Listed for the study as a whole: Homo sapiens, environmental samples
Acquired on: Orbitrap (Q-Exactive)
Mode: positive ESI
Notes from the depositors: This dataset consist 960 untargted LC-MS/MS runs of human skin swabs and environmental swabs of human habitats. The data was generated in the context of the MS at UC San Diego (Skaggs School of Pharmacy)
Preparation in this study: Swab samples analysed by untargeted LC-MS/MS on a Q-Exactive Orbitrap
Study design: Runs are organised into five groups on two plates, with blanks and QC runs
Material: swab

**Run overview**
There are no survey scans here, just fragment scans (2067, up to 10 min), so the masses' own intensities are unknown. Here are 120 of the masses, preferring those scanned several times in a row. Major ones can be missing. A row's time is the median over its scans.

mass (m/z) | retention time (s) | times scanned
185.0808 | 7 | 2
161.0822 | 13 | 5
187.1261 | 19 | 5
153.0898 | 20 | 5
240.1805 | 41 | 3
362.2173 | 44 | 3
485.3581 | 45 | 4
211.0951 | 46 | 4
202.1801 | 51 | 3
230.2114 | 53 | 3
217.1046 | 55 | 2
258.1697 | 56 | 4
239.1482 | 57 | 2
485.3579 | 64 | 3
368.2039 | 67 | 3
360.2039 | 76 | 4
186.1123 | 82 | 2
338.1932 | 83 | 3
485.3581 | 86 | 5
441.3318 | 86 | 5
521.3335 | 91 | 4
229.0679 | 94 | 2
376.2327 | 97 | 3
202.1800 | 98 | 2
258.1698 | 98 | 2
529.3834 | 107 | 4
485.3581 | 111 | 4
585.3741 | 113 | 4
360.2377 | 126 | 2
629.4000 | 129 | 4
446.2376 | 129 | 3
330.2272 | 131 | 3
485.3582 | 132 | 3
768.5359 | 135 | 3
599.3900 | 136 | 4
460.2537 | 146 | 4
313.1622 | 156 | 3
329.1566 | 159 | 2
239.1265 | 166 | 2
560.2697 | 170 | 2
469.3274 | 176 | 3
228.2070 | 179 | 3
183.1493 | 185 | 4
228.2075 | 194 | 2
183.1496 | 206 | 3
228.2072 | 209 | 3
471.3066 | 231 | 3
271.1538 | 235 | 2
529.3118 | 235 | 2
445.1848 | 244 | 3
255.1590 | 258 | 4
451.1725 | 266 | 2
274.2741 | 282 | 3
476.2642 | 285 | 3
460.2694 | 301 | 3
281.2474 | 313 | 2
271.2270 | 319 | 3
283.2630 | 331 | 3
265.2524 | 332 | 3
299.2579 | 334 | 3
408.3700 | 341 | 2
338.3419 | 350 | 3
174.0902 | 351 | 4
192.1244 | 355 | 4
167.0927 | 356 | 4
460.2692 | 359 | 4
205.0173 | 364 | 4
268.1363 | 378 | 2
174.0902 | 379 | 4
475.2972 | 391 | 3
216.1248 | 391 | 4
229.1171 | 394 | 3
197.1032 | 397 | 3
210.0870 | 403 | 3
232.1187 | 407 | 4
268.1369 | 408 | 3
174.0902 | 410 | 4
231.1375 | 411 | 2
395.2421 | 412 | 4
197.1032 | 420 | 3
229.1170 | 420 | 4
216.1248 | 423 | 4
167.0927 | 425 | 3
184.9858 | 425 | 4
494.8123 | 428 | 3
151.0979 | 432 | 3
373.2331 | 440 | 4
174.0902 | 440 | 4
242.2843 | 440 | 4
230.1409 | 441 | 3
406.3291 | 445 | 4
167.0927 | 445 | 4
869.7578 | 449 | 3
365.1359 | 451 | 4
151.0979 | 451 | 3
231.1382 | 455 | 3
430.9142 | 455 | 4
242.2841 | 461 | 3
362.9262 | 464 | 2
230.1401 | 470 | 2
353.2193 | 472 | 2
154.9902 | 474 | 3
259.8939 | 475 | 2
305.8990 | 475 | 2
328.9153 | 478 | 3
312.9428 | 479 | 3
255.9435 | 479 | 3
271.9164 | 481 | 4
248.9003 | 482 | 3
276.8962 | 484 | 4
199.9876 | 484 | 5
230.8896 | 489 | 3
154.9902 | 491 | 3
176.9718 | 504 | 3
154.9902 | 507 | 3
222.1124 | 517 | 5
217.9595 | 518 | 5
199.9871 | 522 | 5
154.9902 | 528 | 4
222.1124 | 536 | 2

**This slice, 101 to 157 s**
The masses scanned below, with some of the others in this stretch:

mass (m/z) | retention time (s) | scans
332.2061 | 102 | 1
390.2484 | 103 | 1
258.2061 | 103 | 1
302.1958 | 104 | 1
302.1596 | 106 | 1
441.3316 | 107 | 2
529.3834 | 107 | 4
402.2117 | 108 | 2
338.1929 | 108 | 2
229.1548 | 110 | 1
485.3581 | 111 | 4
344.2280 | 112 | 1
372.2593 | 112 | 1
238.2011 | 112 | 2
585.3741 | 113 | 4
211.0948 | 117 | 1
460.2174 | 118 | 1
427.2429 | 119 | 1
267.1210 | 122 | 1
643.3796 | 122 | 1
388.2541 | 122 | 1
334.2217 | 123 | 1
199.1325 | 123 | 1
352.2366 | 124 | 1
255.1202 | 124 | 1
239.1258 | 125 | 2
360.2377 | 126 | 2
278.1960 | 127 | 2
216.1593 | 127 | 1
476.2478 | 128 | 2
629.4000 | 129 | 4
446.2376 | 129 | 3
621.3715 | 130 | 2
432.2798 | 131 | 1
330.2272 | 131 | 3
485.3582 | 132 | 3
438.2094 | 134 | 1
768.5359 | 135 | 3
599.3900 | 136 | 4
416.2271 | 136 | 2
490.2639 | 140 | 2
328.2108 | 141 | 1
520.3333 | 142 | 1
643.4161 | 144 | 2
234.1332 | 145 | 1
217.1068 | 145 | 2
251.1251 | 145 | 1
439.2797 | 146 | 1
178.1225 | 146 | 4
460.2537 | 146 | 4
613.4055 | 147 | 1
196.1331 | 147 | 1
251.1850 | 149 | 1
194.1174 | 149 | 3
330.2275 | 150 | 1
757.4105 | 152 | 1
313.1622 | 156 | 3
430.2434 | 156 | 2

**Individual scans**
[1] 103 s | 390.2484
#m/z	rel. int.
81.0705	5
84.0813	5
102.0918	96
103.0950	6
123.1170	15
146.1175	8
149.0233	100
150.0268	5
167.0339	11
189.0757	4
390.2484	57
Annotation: Likely formula C19H35NO7 ([M+H]+, ion C19H36NO7+).
Annotated peaks: 390.2484 C19H36NO7+ precursor; 189.0757 C8H13O5+; 167.0339 C8H7O4+; 149.0233 C8H5O3+; 146.1175 C7H16NO2+; 102.0918 C5H12NO+; 84.0813 C5H10N+; 81.0705 C6H9+
Ranked candidates for C19H35NO7 [M+H]+: CC1(C)CC(OC(=O)CCC(=O)OCCOCCO)CC(C)(C)N1CCO (in silico), p=0.16; none of these, p=0.84

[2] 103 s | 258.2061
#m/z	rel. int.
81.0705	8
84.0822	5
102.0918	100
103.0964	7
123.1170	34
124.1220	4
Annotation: Candidate ion formulas, none certain: C14H28NO3+, score 0.70. If right, neutral C14H27NO3, [M+H]+. Under C14H28NO3+: assigned ions: 102.0918 C5H12NO+, 81.0705 C6H9+.

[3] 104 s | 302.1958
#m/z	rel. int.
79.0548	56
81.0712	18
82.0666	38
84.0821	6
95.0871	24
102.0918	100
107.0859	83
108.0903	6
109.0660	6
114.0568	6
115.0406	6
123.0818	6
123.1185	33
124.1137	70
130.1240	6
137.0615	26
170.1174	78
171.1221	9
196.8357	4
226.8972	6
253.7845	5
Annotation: By mass alone: 107.0859 C8H11+, 102.0918 C5H12NO+, 79.0548 C6H7+. Candidate ion formulas, none certain: C15H28NO5+, score 0.29.

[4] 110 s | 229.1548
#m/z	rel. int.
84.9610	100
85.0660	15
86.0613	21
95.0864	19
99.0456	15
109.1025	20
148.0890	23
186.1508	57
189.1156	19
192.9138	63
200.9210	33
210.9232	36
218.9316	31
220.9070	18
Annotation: Tentative composition C11H21N2O3+. Another ion of the same compound would help confirm this.

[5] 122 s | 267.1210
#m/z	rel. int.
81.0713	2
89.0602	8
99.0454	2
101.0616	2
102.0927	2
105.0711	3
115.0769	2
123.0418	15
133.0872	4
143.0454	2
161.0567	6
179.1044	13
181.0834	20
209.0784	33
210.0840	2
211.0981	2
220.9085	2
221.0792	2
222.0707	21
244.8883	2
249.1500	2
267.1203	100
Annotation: Tentative composition C12H20NaO5+.
Annotated peaks: 267.1203 C12H20NaO5+ precursor; 221.0792 C10H14NaO4+ (loss of C2H6O); 211.0981 C11H15O4+; 209.0784 C9H14NaO4+ (loss of C3H6O); 181.0834 C8H14NaO3+ (loss of C4H6O2); 179.1044 C9H16NaO2+ (loss of C3H4O3); 161.0567 C8H10NaO2+; 133.0872 C6H13O3+; 123.0418 C5H8NaO2+; 105.0711 C8H9+; 89.0602 C4H9O2+

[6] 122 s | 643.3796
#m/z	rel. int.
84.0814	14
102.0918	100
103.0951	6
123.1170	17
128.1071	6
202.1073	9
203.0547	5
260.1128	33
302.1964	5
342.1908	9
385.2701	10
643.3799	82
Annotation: By mass alone: 102.0918 C5H12NO+, 84.0814 C5H10N+. Candidate ion formulas, none certain: C32H55N2O11+, score 0.10.

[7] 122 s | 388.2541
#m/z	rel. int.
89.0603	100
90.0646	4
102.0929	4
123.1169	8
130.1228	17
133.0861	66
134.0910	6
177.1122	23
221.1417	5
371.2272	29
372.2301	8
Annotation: Likely Octaethylene glycol, OCCOCCOCCOCCOCCOCCOCCOCCO (C16H34O9, [M+NH4]+). Likely class: Organooxygen compounds.
Annotated peaks: 371.2272 C16H35O9+ (loss of NH3); 177.1122 C8H17O4+ (piece *CCOCCOCCOCCO); 133.0861 C6H13O3+ (piece *CCOCCOCCO); 89.0603 C4H9O2+ (piece *CCOCCO)
Ranked candidates for C16H34O9 [M+NH4]+: Octaethylene glycol, OCCOCCOCCOCCOCCOCCOCCOCCO, p=0.89; none of these, p=0.11

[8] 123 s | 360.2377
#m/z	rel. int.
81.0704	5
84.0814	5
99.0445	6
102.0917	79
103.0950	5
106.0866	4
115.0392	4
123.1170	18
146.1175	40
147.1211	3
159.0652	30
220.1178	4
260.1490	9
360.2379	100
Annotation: Likely formula C18H33NO6 ([M+H]+, ion C18H34NO6+). This scan alone may not settle the call.
Annotated peaks: 360.2379 C18H34NO6+ precursor; 260.1490 C12H22NO5+; 220.1178 C9H18NO5+; 159.0652 C7H11O4+; 146.1175 C7H16NO2+; 115.0392 C5H7O3+; 106.0866 C4H12NO2+; 102.0917 C5H12NO+; 99.0445 C5H7O2+; 84.0814 C5H10N+; 81.0704 C6H9+

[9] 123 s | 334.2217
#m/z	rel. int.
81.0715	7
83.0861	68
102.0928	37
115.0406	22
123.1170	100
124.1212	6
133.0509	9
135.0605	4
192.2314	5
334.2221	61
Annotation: Tentative composition C16H32NO6+. Another ion of the same compound would help confirm this.
Annotated peaks: 334.2221 C16H32NO6+ precursor; 83.0861 C6H11+

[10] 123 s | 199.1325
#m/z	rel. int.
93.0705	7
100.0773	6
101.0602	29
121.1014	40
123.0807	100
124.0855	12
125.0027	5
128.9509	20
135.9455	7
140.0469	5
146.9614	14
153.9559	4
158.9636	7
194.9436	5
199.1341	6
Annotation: Likely formula C11H18O3 ([M+H]+, ion C11H19O3+).
Annotated peaks: 199.1341 C11H19O3+ precursor; 123.0807 C8H11O+ (loss of C3H8O2); 121.1014 C9H13+ (loss of C2H6O3); 101.0602 C5H9O2+ (loss of C6H10O); 93.0705 C7H9+

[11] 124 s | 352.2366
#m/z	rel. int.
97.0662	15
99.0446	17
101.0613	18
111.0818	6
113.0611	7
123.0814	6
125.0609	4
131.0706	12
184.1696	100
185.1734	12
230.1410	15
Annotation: By mass alone: 131.0706 C6H11O3+, 123.0814 C8H11O+, 99.0446 C5H7O2+.

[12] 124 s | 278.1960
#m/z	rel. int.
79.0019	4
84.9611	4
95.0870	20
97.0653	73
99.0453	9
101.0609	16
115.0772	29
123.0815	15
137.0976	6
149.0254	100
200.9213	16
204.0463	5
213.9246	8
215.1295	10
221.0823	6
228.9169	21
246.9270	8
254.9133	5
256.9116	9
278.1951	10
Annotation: Unassigned.

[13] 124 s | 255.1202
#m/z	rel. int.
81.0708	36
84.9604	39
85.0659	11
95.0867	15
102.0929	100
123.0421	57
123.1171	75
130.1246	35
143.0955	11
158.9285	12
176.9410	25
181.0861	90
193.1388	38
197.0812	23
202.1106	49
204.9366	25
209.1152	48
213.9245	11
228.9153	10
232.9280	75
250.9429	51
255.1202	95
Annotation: Precursor loses CH2O2 to 209.1152. By mass alone: 81.0708 C6H9+.

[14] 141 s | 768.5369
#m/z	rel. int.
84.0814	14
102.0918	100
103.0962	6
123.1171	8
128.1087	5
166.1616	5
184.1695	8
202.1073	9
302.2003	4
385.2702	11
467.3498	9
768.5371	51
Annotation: By mass alone: 102.0918 C5H12NO+, 84.0814 C5H10N+.

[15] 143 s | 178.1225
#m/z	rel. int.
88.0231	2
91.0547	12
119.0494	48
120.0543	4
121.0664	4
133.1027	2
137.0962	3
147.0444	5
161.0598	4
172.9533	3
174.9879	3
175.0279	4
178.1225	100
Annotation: Ion formula C11H16NO+; adduct and structure open.
Annotated peaks: 178.1225 C11H16NO+ precursor; 137.0962 C9H13O+ (loss of C2H3N); 119.0494 C8H7O+ (loss of C3H9N); 91.0547 C7H7+ (loss of C4H9NO)

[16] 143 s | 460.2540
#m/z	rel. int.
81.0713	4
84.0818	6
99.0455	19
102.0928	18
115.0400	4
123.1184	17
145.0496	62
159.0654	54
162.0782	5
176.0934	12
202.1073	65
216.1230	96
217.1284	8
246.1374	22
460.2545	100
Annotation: Likely formula C22H37NO9 ([M+H]+, ion C22H38NO9+). This scan alone may not settle the call.
Annotated peaks: 460.2545 C22H38NO9+ precursor; 216.1230 C10H18NO4+; 202.1073 C9H16NO4+; 159.0654 C7H11O4+; 145.0496 C6H9O4+; 115.0400 C5H7O3+; 84.0818 C5H10N+
Ranked candidates for C22H37NO9 [M+H]+: COC(=O)CCC(=O)OCCOC(=O)CCC(=O)OCCN1C(C)(C)CC(O)CC1(C)C (in silico), p=0.13; none of these, p=0.87

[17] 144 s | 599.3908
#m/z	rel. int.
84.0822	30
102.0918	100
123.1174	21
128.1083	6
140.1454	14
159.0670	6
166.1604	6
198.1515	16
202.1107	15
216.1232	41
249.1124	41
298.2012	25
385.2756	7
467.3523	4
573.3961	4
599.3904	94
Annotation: By mass alone: 102.0918 C5H12NO+.

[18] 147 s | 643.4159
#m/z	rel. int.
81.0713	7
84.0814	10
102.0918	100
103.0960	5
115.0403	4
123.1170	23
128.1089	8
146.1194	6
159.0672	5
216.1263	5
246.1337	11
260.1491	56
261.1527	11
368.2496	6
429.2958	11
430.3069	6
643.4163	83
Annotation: By mass alone: 102.0918 C5H12NO+, 84.0814 C5H10N+.

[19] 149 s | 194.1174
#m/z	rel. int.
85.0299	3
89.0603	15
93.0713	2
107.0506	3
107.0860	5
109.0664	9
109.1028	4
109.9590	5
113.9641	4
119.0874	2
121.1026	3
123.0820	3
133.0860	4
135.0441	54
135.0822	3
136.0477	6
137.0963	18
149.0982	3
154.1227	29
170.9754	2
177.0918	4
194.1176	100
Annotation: Likely formula C11H15NO2 ([M+H]+, ion C11H16NO2+).
Annotated peaks: 194.1176 C11H16NO2+ precursor; 177.0918 C11H13O2+ (loss of NH3); 137.0963 C9H13O+ (loss of C2H3NO); 135.0441 C8H7O2+ (loss of C3H9N); 107.0860 C8H11+ (loss of C3H5NO2)

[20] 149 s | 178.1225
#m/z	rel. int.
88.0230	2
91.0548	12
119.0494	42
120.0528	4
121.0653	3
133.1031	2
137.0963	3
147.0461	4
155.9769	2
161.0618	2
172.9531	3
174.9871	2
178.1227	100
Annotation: Ion formula C11H16NO+; adduct and structure open.
Annotated peaks: 178.1227 C11H16NO+ precursor; 137.0963 C9H13O+ (loss of C2H3N); 121.0653 C8H9O+ (loss of C3H7N); 119.0494 C8H7O+ (loss of C3H9N); 91.0548 C7H7+ (loss of C4H9NO)

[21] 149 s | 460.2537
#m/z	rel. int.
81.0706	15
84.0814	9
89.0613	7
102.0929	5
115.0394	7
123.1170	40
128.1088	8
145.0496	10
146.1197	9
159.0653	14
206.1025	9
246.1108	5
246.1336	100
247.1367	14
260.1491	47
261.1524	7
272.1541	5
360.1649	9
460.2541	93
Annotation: Likely formula C22H37NO9 ([M+H]+, ion C22H38NO9+). This scan alone may not settle the call.
Annotated peaks: 460.2541 C22H38NO9+ precursor; 360.1649 C16H26NO8+; 260.1491 C12H22NO5+; 246.1336 C11H20NO5+; 206.1025 C8H16NO5+; 159.0653 C7H11O4+; 145.0496 C6H9O4+; 115.0394 C5H7O3+; 84.0814 C5H10N+; 81.0706 C6H9+
Ranked candidates for C22H37NO9 [M+H]+: COC(=O)CCC(=O)OCCOC(=O)CCC(=O)OCCN1C(C)(C)CC(O)CC1(C)C (in silico), p=0.13; none of these, p=0.87

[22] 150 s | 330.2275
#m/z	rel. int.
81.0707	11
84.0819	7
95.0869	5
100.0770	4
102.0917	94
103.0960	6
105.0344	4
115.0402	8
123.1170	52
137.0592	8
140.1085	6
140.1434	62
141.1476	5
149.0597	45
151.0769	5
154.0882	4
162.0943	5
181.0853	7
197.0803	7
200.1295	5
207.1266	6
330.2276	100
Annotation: Tentative composition C17H32NO5+.
Annotated peaks: 330.2276 C17H32NO5+ precursor; 200.1295 C10H18NO3+; 149.0597 C9H9O2+; 140.1434 C9H18N+; 137.0592 C8H9O2+; 115.0402 C5H7O3+; 105.0344 C7H5O+; 102.0917 C5H12NO+; 84.0819 C5H10N+; 81.0707 C6H9+

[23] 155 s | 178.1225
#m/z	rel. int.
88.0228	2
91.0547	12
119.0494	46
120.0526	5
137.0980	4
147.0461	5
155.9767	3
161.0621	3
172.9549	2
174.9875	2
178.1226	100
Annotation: Ion formula C11H16NO+; adduct and structure open.
Annotated peaks: 178.1226 C11H16NO+ precursor; 119.0494 C8H7O+ (loss of C3H9N); 91.0547 C7H7+ (loss of C4H9NO)

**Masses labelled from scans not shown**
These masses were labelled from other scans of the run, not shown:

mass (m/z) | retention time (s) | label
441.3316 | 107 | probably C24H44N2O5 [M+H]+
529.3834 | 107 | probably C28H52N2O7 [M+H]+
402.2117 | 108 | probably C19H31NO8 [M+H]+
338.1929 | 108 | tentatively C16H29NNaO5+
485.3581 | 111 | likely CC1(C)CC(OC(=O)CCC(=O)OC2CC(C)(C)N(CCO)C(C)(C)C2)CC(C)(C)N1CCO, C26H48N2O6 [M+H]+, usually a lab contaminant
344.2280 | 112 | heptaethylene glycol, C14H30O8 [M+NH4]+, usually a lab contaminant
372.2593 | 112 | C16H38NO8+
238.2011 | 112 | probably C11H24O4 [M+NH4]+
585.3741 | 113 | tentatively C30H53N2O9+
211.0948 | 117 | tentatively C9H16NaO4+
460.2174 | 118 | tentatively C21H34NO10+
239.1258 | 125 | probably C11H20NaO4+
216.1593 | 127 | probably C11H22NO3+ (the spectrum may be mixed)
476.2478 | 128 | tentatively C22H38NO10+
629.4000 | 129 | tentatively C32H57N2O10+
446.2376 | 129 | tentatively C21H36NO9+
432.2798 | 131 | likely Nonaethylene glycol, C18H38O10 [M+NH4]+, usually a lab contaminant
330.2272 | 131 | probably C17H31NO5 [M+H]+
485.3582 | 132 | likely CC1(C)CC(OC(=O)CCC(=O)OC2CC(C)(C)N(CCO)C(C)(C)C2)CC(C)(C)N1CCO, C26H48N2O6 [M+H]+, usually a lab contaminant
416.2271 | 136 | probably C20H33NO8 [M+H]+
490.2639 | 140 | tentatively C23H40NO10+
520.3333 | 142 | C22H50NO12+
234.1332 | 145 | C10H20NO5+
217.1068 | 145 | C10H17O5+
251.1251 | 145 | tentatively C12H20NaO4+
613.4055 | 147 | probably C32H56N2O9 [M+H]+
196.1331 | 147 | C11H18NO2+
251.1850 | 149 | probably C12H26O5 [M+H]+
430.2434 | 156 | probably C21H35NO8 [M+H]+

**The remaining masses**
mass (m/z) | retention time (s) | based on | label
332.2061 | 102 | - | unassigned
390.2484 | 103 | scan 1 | probably C19H35NO7 [M+H]+
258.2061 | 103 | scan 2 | unassigned
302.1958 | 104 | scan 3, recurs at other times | unassigned (perhaps background, or a peak's tail)
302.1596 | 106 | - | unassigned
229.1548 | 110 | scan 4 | tentatively C11H21N2O3+
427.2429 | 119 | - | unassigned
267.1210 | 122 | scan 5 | tentatively C12H20NaO5+
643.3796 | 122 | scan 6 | unassigned
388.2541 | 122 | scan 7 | likely Octaethylene glycol, C16H34O9 [M+NH4]+, usually a lab contaminant
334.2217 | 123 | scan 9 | tentatively C16H32NO6+
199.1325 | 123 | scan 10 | probably C11H18O3 [M+H]+
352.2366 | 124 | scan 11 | unassigned
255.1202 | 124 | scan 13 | unassigned
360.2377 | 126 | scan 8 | probably C18H33NO6 [M+H]+
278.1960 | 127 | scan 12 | unassigned
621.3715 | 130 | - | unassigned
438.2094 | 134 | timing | probably [M+Na]+ of the molecule that gives 416.2271 (C20H33NO8)
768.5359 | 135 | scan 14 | unassigned
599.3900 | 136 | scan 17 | unassigned
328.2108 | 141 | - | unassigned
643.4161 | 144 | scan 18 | unassigned
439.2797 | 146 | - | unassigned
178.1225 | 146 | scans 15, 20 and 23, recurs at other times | C11H16NO+ (perhaps background, or a peak's tail)
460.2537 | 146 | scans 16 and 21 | probably C22H37NO9 [M+H]+
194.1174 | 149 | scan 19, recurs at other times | probably C11H15NO2 [M+H]+ (perhaps background, or a peak's tail)
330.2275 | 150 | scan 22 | tentatively C17H32NO5+
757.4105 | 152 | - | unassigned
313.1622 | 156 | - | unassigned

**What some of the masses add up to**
- At 136 s, 2 masses probably come from one molecule, C20H33NO8: 416.2271 [M+H]+ and 438.2094 [M+Na]+.